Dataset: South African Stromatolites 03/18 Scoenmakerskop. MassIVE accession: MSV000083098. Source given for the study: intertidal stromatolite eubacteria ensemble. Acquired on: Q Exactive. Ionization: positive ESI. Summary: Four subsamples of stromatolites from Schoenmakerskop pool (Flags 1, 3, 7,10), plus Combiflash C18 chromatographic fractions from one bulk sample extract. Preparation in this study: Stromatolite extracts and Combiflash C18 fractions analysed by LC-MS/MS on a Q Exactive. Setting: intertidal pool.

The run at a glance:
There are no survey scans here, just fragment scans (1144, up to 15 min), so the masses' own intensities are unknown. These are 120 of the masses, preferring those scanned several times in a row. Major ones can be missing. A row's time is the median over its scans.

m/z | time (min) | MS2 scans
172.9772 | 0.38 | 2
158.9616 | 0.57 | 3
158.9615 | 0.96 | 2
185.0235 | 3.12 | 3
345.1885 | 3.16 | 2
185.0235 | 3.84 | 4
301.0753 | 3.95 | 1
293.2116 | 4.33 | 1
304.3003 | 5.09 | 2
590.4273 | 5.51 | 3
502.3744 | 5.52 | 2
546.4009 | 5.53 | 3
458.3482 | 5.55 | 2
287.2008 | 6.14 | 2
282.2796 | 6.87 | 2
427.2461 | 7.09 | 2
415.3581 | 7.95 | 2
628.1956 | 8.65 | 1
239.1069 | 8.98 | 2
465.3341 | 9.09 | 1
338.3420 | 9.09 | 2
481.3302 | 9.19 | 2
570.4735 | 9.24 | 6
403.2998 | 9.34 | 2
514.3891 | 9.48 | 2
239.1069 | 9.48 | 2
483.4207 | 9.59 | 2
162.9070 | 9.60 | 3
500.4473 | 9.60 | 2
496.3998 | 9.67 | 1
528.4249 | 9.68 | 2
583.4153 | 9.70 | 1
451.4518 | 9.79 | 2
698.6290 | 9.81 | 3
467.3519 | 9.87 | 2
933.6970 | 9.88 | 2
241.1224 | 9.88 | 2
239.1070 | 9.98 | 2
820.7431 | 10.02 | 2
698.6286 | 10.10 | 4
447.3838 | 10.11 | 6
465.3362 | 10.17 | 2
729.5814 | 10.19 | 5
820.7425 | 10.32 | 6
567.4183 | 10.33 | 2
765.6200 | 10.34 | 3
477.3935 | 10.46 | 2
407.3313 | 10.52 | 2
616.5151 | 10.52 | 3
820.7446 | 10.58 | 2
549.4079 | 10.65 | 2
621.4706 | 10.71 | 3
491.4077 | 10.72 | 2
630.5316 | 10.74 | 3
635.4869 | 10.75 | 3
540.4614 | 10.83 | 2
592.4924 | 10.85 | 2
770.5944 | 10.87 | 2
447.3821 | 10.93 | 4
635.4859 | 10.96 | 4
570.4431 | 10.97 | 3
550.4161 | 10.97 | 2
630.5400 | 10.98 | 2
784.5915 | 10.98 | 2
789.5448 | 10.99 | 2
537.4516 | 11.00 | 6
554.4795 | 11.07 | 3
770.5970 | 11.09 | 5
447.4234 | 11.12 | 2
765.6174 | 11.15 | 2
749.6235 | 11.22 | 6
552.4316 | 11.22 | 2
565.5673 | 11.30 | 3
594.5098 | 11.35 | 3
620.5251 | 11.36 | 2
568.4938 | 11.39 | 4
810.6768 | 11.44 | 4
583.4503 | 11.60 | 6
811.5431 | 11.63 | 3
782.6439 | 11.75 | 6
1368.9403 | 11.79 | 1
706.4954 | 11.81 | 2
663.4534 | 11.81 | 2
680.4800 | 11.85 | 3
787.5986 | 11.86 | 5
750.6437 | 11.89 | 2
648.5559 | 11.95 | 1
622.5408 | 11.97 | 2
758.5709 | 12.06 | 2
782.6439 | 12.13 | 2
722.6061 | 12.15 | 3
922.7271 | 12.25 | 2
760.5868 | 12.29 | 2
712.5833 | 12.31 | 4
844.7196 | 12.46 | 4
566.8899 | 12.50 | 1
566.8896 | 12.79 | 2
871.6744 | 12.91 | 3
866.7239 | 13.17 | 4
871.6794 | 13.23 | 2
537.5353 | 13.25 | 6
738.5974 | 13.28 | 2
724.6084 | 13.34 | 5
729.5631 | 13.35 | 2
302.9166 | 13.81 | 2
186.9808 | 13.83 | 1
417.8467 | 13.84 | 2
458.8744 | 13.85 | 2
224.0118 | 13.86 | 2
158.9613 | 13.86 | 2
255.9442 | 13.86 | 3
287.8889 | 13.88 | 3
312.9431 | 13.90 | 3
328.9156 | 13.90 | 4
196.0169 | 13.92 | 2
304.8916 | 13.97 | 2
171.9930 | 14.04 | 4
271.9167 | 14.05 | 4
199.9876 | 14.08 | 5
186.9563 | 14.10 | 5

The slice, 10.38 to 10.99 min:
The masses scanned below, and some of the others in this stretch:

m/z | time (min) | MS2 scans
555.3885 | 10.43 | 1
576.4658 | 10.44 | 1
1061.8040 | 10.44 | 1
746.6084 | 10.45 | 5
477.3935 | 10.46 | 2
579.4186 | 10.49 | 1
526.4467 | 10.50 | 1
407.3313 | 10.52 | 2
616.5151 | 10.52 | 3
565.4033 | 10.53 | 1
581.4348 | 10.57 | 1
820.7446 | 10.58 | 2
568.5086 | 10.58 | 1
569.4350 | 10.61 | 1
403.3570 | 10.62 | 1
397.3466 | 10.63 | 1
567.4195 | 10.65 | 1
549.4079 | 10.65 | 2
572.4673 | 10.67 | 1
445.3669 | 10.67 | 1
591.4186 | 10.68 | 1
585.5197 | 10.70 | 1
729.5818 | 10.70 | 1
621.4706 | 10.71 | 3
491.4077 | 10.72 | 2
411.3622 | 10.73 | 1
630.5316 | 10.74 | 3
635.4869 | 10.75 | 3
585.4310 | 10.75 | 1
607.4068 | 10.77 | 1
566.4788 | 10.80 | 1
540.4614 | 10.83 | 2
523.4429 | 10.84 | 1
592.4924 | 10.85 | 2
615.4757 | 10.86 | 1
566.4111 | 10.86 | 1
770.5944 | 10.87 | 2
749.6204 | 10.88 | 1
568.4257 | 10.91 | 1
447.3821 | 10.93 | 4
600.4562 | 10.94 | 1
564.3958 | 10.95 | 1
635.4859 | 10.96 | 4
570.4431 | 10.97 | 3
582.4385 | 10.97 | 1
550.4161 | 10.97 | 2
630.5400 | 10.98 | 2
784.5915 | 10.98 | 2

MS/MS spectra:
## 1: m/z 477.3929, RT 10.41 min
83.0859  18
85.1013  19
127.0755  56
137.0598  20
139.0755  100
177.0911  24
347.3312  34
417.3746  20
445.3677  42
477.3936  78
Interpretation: The ion is C30H53O4+. Estimated probability 0.99.
Assigned peaks: 83.0859 C6H11+ | 85.1013 C6H13+ | 127.0755 C7H11O2+ | 137.0598 C8H9O2+ | 139.0755 C8H11O2+ | 177.0911 C11H13O2+ | 347.3312 C24H43O+ (loss of C6H10O3) | 417.3746 C28H49O2+ (loss of C2H4O2) | 445.3677 C29H49O3+ (loss of CH4O) | 477.3936 C30H53O4+ (precursor)

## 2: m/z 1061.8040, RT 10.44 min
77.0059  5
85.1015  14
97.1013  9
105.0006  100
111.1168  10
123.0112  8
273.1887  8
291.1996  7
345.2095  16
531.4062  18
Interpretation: Ion formula probably C60H117O10S2+. Estimated probability 0.58.
Assigned peaks: 77.0059 C2H5OS+ | 85.1015 C6H13+ | 97.1013 C7H13+ | 105.0006 C3H5O2S+ | 111.1168 C8H15+ | 123.0112 C3H7O3S+ | 273.1887 C15H29O2S+ | 291.1996 C15H31O3S+ | 345.2095 C18H33O4S+

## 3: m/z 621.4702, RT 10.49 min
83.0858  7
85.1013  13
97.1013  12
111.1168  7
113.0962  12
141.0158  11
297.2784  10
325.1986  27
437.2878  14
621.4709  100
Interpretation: Ion C35H66NaO7+, likely [M+Na]+ of C35H66O7; structure open. Estimated probability 0.93. Class: Fatty Acyls. This ion alone may not settle the call.
Assigned peaks: 83.0858 C6H11+ | 85.1013 C6H13+ | 97.1013 C7H13+ | 111.1168 C8H15+ | 113.0962 C7H13O+ | 141.0158 C4H6NaO4+ | 297.2784 C19H37O2+ | 325.1986 C16H30NaO5+ | 437.2878 C23H42NaO6+ (loss of C12H24O) | 621.4709 C35H66NaO7+ (precursor)

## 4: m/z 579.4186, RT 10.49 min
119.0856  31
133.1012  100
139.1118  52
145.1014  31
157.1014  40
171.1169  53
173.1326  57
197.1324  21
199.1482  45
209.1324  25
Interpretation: Formula C41H54O2 ([M+H]+), rings plus double bonds: 15. No structure assigned.
Assigned peaks: 119.0856 C9H11+ | 133.1012 C10H13+ | 139.1118 C9H15O+ | 145.1014 C11H13+ | 157.1014 C12H13+ | 171.1169 C13H15+ | 173.1326 C13H17+ | 197.1324 C15H17+ | 199.1482 C15H19+ | 209.1324 C16H17+

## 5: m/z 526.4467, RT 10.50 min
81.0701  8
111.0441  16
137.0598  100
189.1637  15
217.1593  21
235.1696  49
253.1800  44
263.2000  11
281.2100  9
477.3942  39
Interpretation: Ion formula probably C31H60NO5+. Estimated probability 0.86.
Assigned peaks: 81.0701 C6H9+ | 111.0441 C6H7O2+ | 137.0598 C8H9O2+ | 189.1637 C14H21+ | 217.1593 C15H21O+ | 235.1696 C15H23O2+ | 253.1800 C15H25O3+ | 263.2000 C17H27O2+ | 477.3942 C30H53O4+

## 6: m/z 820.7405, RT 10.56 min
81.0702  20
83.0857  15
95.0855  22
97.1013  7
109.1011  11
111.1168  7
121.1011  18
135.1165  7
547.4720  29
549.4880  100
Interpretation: triacylglycerol; TG 48:2; C51H94O6; [M+NH4]+.
Assigned peaks: 81.0702 C6H9+ | 83.0857 C6H11+ | 95.0855 C7H11+ | 97.1013 C7H13+ | 109.1011 C8H13+ | 111.1168 C8H15+ | 121.1011 C9H13+ | 135.1165 C10H15+ | 547.4720 C35H63O4+ | 549.4880 C35H65O4+

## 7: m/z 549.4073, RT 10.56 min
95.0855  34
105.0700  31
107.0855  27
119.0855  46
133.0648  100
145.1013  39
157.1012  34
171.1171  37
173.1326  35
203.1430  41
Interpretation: Ion formula probably C40H53O+. Estimated probability 0.76. Class: Prenol lipids.
Assigned peaks: 95.0855 C7H11+ | 105.0700 C8H9+ | 107.0855 C8H11+ | 119.0855 C9H11+ | 133.0648 C9H9O+ | 145.1013 C11H13+ | 157.1012 C12H13+ | 171.1171 C13H15+ | 173.1326 C13H17+ | 203.1430 C14H19O+

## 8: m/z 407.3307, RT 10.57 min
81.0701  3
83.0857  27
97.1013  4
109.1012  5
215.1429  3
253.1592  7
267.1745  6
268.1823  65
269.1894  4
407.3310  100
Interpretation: Ion formula probably C29H43O+. Estimated probability 0.63.
Assigned peaks: 81.0701 C6H9+ | 83.0857 C6H11+ | 97.1013 C7H13+ | 109.1012 C8H13+ | 215.1429 C15H19O+ (loss of C14H24) | 253.1592 C18H21O+ (loss of C11H22) | 267.1745 C19H23O+ (loss of C10H20) | 268.1823 C19H24O+• | 269.1894 C19H25O+ (loss of C10H18) | 407.3310 C29H43O+ (precursor)

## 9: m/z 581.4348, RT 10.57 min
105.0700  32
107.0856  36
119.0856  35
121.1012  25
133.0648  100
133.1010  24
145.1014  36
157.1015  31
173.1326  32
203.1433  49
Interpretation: Tentatively COC(C)(C)CC=CC(C)=CC=CC(C)=CC=CC(C)=CC=CC=C(C)C=CC=C(C)C=CC1=C(C)C(=O)CCC1(C)C or a related isomer (C41H56O2, [M+H]+). Estimated probability 0.51. Class: Prenol lipids.
Structure candidates for C41H56O2 [M+H]+, most likely first: COC(C)(C)CC=CC(C)=CC=CC(C)=CC=CC(C)=CC=CC=C(C)C=CC=C(C)C=CC1=C(C)C(=O)CCC1(C)C 0.35 | other 0.65
Assigned peaks: 105.0700 C8H9+ | 107.0856 C8H11+ | 119.0856 C9H11+ | 121.1012 C9H13+ | 133.0648 C9H9O+ | 133.1010 C10H13+ | 145.1014 C11H13+ | 157.1015 C12H13+ | 173.1326 C13H17+ | 203.1433 C14H19O+

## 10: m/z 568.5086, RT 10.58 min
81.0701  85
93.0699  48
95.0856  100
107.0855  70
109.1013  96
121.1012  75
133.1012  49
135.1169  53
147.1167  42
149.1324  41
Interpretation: Ion formula probably C38H66NO2+. Estimated probability 0.81.
Assigned peaks: 81.0701 C6H9+ | 93.0699 C7H9+ | 95.0856 C7H11+ | 107.0855 C8H11+ | 109.1013 C8H13+ | 121.1012 C9H13+ | 133.1012 C10H13+ | 135.1169 C10H15+ | 147.1167 C11H15+ | 149.1324 C11H17+

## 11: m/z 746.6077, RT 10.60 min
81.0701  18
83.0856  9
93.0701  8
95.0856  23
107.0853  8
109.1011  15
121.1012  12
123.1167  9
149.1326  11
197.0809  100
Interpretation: Likely ubiquinol-8, COc1c(O)c(C)c(CC=C(C)CCC=C(C)CCC=C(C)CCC=C(C)CCC=C(C)CCC=C(C)CCC=C(C)CCC=C(C)C)c(O)c1OC (C49H76O4, [M+NH4]+). Estimated probability 0.74. Class: Prenol lipids.
Structure candidates for C49H76O4 [M+NH4]+, most likely first: ubiquinol-8, COc1c(O)c(C)c(CC=C(C)CCC=C(C)CCC=C(C)CCC=C(C)CCC=C(C)CCC=C(C)CCC=C(C)CCC=C(C)C)c(O)c1OC 0.74 | other 0.26
Assigned peaks: 81.0701 C6H9+ | 83.0856 C6H11+ | 93.0701 C7H9+ | 95.0856 C7H11+ | 107.0853 C8H11+ | 109.1011 C8H13+ | 121.1012 C9H13+ | 123.1167 C9H15+ | 149.1326 C11H17+ | 197.0809 C10H13O4+

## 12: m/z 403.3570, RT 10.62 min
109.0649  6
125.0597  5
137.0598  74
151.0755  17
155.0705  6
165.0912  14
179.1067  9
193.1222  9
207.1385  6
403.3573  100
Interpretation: The ion is C27H47O2+. Estimated probability 1.00.
Assigned peaks: 109.0649 C7H9O+ | 125.0597 C7H9O2+ | 137.0598 C8H9O2+ | 151.0755 C9H11O2+ | 165.0912 C10H13O2+ | 179.1067 C11H15O2+ | 193.1222 C12H17O2+ | 207.1385 C13H19O2+ (loss of C14H28) | 403.3573 C27H47O2+ (precursor)

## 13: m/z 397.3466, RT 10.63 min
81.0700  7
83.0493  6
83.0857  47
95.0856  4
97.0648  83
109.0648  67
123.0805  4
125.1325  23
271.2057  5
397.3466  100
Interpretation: Ion C28H45O+, likely [M+H]+ of C28H44O; structure open. Estimated probability 0.98.
Structure candidates for C28H44O [M+H]+, most likely first: CC(C)C(C)C=CC(C)C1CCC2C3CCC4=CC(=O)CCC4(C)C3CCC12C 0.45 | CCC(C=CCC1CCC2C3CCC4=CC(=O)CCC4(C)C3CCC12C)C(C)C 0.07 | CC(C)=CCCC(C)(C)C1CCC2C3CCC4=CC(=O)CCC4(C)C3CCC21C 0.04 | other 0.44
Assigned peaks: 81.0700 C6H9+ | 83.0493 C5H7O+ | 83.0857 C6H11+ | 95.0856 C7H11+ | 97.0648 C6H9O+ | 109.0648 C7H9O+ | 123.0805 C8H11O+ | 125.1325 C9H17+ | 271.2057 C19H27O+ (loss of C9H18) | 397.3466 C28H45O+ (precursor)

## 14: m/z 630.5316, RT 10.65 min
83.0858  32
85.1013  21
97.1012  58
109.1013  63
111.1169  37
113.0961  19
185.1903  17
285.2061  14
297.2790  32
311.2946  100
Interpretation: Ion C36H72NO7+, likely [M+NH4]+ of C36H68O7; structure open. Estimated probability 0.97.
Assigned peaks: 83.0858 C6H11+ | 85.1013 C6H13+ | 97.1012 C7H13+ | 109.1013 C8H13+ | 111.1169 C8H15+ | 113.0961 C7H13O+ | 185.1903 C12H25O+ | 285.2061 C16H29O4+ | 297.2790 C19H37O2+ | 311.2946 C20H39O2+

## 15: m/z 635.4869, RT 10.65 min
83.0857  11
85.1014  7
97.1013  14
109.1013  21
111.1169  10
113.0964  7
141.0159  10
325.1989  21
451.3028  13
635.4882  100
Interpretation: Elutes with scan 14, and the two masses fit one molecule, C36H68O7, as [M+NH4]+ there and [M+Na]+ here. That would make the ion C36H68NaO7+.
Assigned peaks: 83.0857 C6H11+ | 85.1014 C6H13+ | 97.1013 C7H13+ | 109.1013 C8H13+ | 111.1169 C8H15+ | 113.0964 C7H13O+ | 141.0159 C4H6NaO4+ | 325.1989 C16H30NaO5+ | 451.3028 C24H44NaO6+ (loss of C12H24O) | 635.4882 C36H68NaO7+ (precursor)

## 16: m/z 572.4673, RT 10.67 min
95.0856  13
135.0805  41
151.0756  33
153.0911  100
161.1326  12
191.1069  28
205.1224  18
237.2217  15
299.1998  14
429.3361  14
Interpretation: Ion C36H62NO4+, likely [M+NH4]+ of C36H58O4; structure open. Estimated probability 0.83.
Assigned peaks: 95.0856 C7H11+ | 135.0805 C9H11O+ | 151.0756 C9H11O2+ | 153.0911 C9H13O2+ | 161.1326 C12H17+ | 191.1069 C12H15O2+ | 205.1224 C13H17O2+ | 237.2217 C16H29O+ | 429.3361 C28H45O3+ (loss of C8H17NO)

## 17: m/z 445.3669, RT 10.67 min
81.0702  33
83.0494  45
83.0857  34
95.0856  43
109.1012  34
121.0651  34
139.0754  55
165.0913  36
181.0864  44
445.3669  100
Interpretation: Ion formula probably C29H49O3+. Estimated probability 0.68.
Assigned peaks: 81.0702 C6H9+ | 83.0494 C5H7O+ | 83.0857 C6H11+ | 95.0856 C7H11+ | 109.1012 C8H13+ | 121.0651 C8H9O+ | 139.0754 C8H11O2+ | 165.0913 C10H13O2+ | 181.0864 C10H13O3+ | 445.3669 C29H49O3+ (precursor)

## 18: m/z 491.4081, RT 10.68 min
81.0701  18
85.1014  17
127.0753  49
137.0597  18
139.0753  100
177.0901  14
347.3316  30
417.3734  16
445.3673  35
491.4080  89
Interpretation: The ion is C31H55O4+. Estimated probability 0.96.
Assigned peaks: 81.0701 C6H9+ | 85.1014 C6H13+ | 127.0753 C7H11O2+ | 137.0597 C8H9O2+ | 139.0753 C8H11O2+ | 347.3316 C24H43O+ (loss of C7H12O3) | 417.3734 C28H49O2+ (loss of C3H6O2) | 445.3673 C29H49O3+ (loss of C2H6O) | 491.4080 C31H55O4+ (precursor)

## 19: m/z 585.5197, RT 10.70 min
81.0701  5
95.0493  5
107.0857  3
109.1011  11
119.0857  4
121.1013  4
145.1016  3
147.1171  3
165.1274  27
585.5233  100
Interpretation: By mass alone: 165.1274 C11H17O+, 147.1171 C11H15+, 145.1016 C11H13+, 121.1013 C9H13+, 119.0857 C9H11+, 109.1011 C8H13+, 107.0857 C8H11+, 95.0493 C6H7O+, 81.0701 C6H9+.

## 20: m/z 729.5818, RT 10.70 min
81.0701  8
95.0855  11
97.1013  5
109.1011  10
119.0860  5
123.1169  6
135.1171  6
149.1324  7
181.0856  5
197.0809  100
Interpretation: The ion is C49H77O4+. Estimated probability 0.92. Class: Prenol lipids.
Assigned peaks: 81.0701 C6H9+ | 95.0855 C7H11+ | 97.1013 C7H13+ | 109.1011 C8H13+ | 119.0860 C9H11+ | 123.1169 C9H15+ | 135.1171 C10H15+ | 149.1324 C11H17+ | 181.0856 C10H13O3+ | 197.0809 C10H13O4+

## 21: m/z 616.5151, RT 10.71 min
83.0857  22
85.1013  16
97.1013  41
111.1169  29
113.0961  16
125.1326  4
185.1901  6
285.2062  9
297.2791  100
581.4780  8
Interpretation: The ion is C35H70NO7+. Estimated probability 1.00.
Assigned peaks: 83.0857 C6H11+ | 85.1013 C6H13+ | 97.1013 C7H13+ | 111.1169 C8H15+ | 113.0961 C7H13O+ | 125.1326 C9H17+ | 185.1901 C12H25O+ | 285.2062 C16H29O4+ | 297.2791 C19H37O2+ | 581.4780 C35H65O6+ (loss of H2O + NH3)

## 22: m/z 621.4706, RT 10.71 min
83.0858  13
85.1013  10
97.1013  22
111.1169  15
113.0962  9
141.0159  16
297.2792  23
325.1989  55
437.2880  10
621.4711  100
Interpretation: Ion C35H66NaO7+, likely [M+Na]+ of C35H66O7; structure open. Estimated probability 0.93. Class: Fatty Acyls. This ion alone may not settle the call.
Assigned peaks: 83.0858 C6H11+ | 85.1013 C6H13+ | 97.1013 C7H13+ | 111.1169 C8H15+ | 113.0962 C7H13O+ | 141.0159 C4H6NaO4+ | 297.2792 C19H37O2+ | 325.1989 C16H30NaO5+ | 437.2880 C23H42NaO6+ (loss of C12H24O) | 621.4711 C35H66NaO7+ (precursor)

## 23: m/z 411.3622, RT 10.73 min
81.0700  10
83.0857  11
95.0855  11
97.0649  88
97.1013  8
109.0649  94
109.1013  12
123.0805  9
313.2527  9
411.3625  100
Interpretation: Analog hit: Brassicasterol | CC(C)C(C)C=CC(C)C1CCC2C3CC=C4CC(O)CCC4(C)C3CCC12C | [M+H]+ | delta +12.0000 | +C. Formula C29H46O, [M+H]+. The scaffold is a hypothesis.
Assigned peaks: 81.0700 C6H9+ | 83.0857 C6H11+ | 95.0855 C7H11+ | 97.0649 C6H9O+ | 97.1013 C7H13+ | 109.0649 C7H9O+ | 109.1013 C8H13+ | 123.0805 C8H11O+ | 411.3625 C29H47O+ (precursor)

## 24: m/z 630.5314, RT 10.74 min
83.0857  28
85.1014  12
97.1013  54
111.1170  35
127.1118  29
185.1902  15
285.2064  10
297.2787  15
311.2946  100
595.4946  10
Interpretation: The ion is C36H72NO7+. Estimated probability 0.98.
Assigned peaks: 83.0857 C6H11+ | 85.1014 C6H13+ | 97.1013 C7H13+ | 111.1170 C8H15+ | 127.1118 C8H15O+ | 185.1902 C12H25O+ | 285.2064 C16H29O4+ | 297.2787 C19H37O2+ | 311.2946 C20H39O2+ | 595.4946 C36H67O6+ (loss of H2O + NH3)

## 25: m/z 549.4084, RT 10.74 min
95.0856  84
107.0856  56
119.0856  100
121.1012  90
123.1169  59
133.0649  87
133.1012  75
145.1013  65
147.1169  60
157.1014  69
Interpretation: Ion formula probably C40H53O+. Estimated probability 0.76. Class: Prenol lipids.
Assigned peaks: 95.0856 C7H11+ | 107.0856 C8H11+ | 119.0856 C9H11+ | 121.1012 C9H13+ | 123.1169 C9H15+ | 133.0649 C9H9O+ | 133.1012 C10H13+ | 145.1013 C11H13+ | 147.1169 C11H15+ | 157.1014 C12H13+

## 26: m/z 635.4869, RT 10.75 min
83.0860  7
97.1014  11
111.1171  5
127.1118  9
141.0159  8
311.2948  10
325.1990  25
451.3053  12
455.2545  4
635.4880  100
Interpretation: Elutes with scan 14, and the two masses fit one molecule, C36H68O7, as [M+NH4]+ there and [M+Na]+ here. The ion is then C36H68NaO7+.
Assigned peaks: 83.0860 C6H11+ | 97.1014 C7H13+ | 111.1171 C8H15+ | 127.1118 C8H15O+ | 141.0159 C4H6NaO4+ | 311.2948 C20H39O2+ | 325.1990 C16H30NaO5+ | 635.4880 C36H68NaO7+ (precursor)

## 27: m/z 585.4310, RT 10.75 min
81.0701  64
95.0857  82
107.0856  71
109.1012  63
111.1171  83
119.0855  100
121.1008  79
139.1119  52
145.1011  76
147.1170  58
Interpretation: The ion is C40H57O3+. Estimated probability 0.99. Class: Prenol lipids.
Assigned peaks: 81.0701 C6H9+ | 95.0857 C7H11+ | 107.0856 C8H11+ | 109.1012 C8H13+ | 111.1171 C8H15+ | 119.0855 C9H11+ | 121.1008 C9H13+ | 139.1119 C9H15O+ | 145.1011 C11H13+ | 147.1170 C11H15+

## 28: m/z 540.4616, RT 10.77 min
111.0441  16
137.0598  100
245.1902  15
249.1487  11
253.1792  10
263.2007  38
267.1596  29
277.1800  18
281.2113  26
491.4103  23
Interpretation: Candidate ion formulas, none certain: C32H62NO5+, score 0.77. The first would be C32H58O5 as [M+NH4]+. If C32H62NO5+: assigned ions: 491.4103 C31H55O4+, 281.2113 C17H29O3+, 277.1800 C17H25O3+, 267.1596 C15H23O4+, 263.2007 C17H27O2+, 253.1792 C15H25O3+, 249.1487 C15H21O3+, 245.1902 C17H25O+, 137.0598 C8H9O2+, 111.0441 C6H7O2+.

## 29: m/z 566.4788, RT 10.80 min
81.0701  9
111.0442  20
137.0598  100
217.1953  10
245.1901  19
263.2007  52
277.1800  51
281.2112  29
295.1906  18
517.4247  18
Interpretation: Ion formula probably C34H64NO5+. Estimated probability 0.80.
Assigned peaks: 81.0701 C6H9+ | 111.0442 C6H7O2+ | 137.0598 C8H9O2+ | 217.1953 C16H25+ | 245.1901 C17H25O+ | 263.2007 C17H27O2+ | 277.1800 C17H25O3+ | 281.2112 C17H29O3+ | 295.1906 C17H27O4+ | 517.4247 C33H57O4+

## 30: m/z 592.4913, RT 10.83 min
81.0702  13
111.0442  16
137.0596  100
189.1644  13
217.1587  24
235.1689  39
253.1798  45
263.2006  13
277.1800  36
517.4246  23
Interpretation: By mass alone: 111.0442 C6H7O2+, 81.0702 C6H9+.

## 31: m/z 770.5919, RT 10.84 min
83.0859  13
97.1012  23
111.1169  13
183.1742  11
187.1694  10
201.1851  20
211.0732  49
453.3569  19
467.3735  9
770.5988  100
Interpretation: By mass alone: 111.1169 C8H15+, 97.1012 C7H13+, 83.0859 C6H11+.

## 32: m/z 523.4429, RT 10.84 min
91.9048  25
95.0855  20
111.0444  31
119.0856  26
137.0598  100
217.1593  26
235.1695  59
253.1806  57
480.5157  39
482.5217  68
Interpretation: By mass alone: 119.0856 C9H11+, 111.0444 C6H7O2+, 95.0855 C7H11+.

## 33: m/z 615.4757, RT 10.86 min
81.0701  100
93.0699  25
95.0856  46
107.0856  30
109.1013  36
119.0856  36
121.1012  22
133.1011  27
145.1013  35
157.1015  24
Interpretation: Candidate ion formulas, none certain: C35H68O6P+, score 0.59. The first would be C35H67O6P as [M+H]+. If C35H68O6P+: fragment formulas: 157.1015 C12H13+, 145.1013 C11H13+, 133.1011 C10H13+, 121.1012 C9H13+, 119.0856 C9H11+, 109.1013 C8H13+, 107.0856 C8H11+, 95.0856 C7H11+, 93.0699 C7H9+, 81.0701 C6H9+.

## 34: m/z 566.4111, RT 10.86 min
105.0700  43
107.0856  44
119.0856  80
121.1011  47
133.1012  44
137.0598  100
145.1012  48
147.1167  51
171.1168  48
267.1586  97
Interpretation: By mass alone: 171.1168 C13H15+, 147.1167 C11H15+, 145.1012 C11H13+, 133.1012 C10H13+, 121.1011 C9H13+, 119.0856 C9H11+, 107.0856 C8H11+, 105.0700 C8H9+.

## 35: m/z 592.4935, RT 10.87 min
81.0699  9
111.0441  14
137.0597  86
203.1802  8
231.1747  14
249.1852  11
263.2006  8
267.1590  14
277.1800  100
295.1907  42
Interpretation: Ion formula probably C36H66NO5+. Estimated probability 0.53.
Assigned peaks: 81.0699 C6H9+ | 111.0441 C6H7O2+ | 137.0597 C8H9O2+ | 203.1802 C15H23+ | 231.1747 C16H23O+ | 249.1852 C16H25O2+ | 263.2006 C17H27O2+ | 267.1590 C15H23O4+ | 277.1800 C17H25O3+ | 295.1907 C17H27O4+

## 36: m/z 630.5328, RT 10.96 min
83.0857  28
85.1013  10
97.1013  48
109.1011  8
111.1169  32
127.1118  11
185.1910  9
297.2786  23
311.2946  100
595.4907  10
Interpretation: Ion C36H72NO7+, likely [M+NH4]+ of C36H68O7; structure open. Estimated probability 0.97.
Assigned peaks: 83.0857 C6H11+ | 85.1013 C6H13+ | 97.1013 C7H13+ | 109.1011 C8H13+ | 111.1169 C8H15+ | 127.1118 C8H15O+ | 185.1910 C12H25O+ | 297.2786 C19H37O2+ | 311.2946 C20H39O2+

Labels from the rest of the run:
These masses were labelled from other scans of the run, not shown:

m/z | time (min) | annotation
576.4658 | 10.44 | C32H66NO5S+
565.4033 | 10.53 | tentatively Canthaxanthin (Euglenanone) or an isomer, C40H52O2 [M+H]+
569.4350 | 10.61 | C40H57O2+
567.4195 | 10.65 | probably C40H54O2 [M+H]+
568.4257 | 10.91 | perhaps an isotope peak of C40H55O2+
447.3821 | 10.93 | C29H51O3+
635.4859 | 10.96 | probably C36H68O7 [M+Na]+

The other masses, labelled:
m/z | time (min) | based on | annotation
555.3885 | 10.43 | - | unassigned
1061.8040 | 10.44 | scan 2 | tentatively C60H117O10S2+
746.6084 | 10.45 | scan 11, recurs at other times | likely ubiquinol-8, C49H76O4 [M+NH4]+ (perhaps background, or a peak's tail)
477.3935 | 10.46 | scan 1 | C30H53O4+
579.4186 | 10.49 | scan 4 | probably C41H54O2 [M+H]+
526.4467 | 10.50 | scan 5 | tentatively C31H60NO5+
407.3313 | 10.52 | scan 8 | tentatively C29H43O+
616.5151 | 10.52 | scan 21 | C35H70NO7+
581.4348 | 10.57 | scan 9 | tentatively COC(C)(C)CC=CC(C)=CC=CC(C)=CC=CC(C)=CC=CC=C(C)C=CC=C(C)C=CC1=C(C)C(=O)CCC1(C)C or an isomer, C41H56O2 [M+H]+
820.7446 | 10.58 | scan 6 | TG 48:2, C51H94O6 [M+NH4]+
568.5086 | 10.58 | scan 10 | tentatively C38H66NO2+
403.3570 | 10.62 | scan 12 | C27H47O2+
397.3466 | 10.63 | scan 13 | probably C28H44O [M+H]+
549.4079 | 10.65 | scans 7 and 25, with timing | probably [M+H-H2O]+ of the molecule that gives 567.4195 (C40H54O2)
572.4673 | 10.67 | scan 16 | probably C36H58O4 [M+NH4]+
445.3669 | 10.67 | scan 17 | tentatively C29H49O3+
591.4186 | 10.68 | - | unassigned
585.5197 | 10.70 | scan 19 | unassigned
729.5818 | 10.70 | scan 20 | C49H77O4+
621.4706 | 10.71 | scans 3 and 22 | probably C35H66O7 [M+Na]+
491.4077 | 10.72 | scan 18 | C31H55O4+
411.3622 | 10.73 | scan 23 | probably C29H46O [M+H]+
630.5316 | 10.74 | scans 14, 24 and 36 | probably C36H68O7 [M+NH4]+
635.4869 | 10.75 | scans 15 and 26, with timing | probably [M+Na]+ of the molecule that gives 630.5316 (C36H68O7)
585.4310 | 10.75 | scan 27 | C40H57O3+
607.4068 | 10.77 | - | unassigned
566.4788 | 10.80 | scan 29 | tentatively C34H64NO5+
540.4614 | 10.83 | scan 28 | unassigned
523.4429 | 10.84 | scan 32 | unassigned
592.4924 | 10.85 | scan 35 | tentatively C36H66NO5+
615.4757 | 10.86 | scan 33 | unassigned
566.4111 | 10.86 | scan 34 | unassigned
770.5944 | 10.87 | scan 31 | unassigned
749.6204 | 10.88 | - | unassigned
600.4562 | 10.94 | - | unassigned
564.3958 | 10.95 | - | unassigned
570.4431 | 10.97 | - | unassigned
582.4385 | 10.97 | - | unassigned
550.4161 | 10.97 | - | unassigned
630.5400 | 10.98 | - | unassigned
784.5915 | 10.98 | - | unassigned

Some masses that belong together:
- At 10.65 min, 2 masses probably come from one molecule, C40H54O2: 567.4195 [M+H]+ and 549.4079 [M+H-H2O]+.
- At 10.74 min, 2 masses probably come from one molecule, C36H68O7: 630.5316 [M+NH4]+ and 635.4869 [M+Na]+.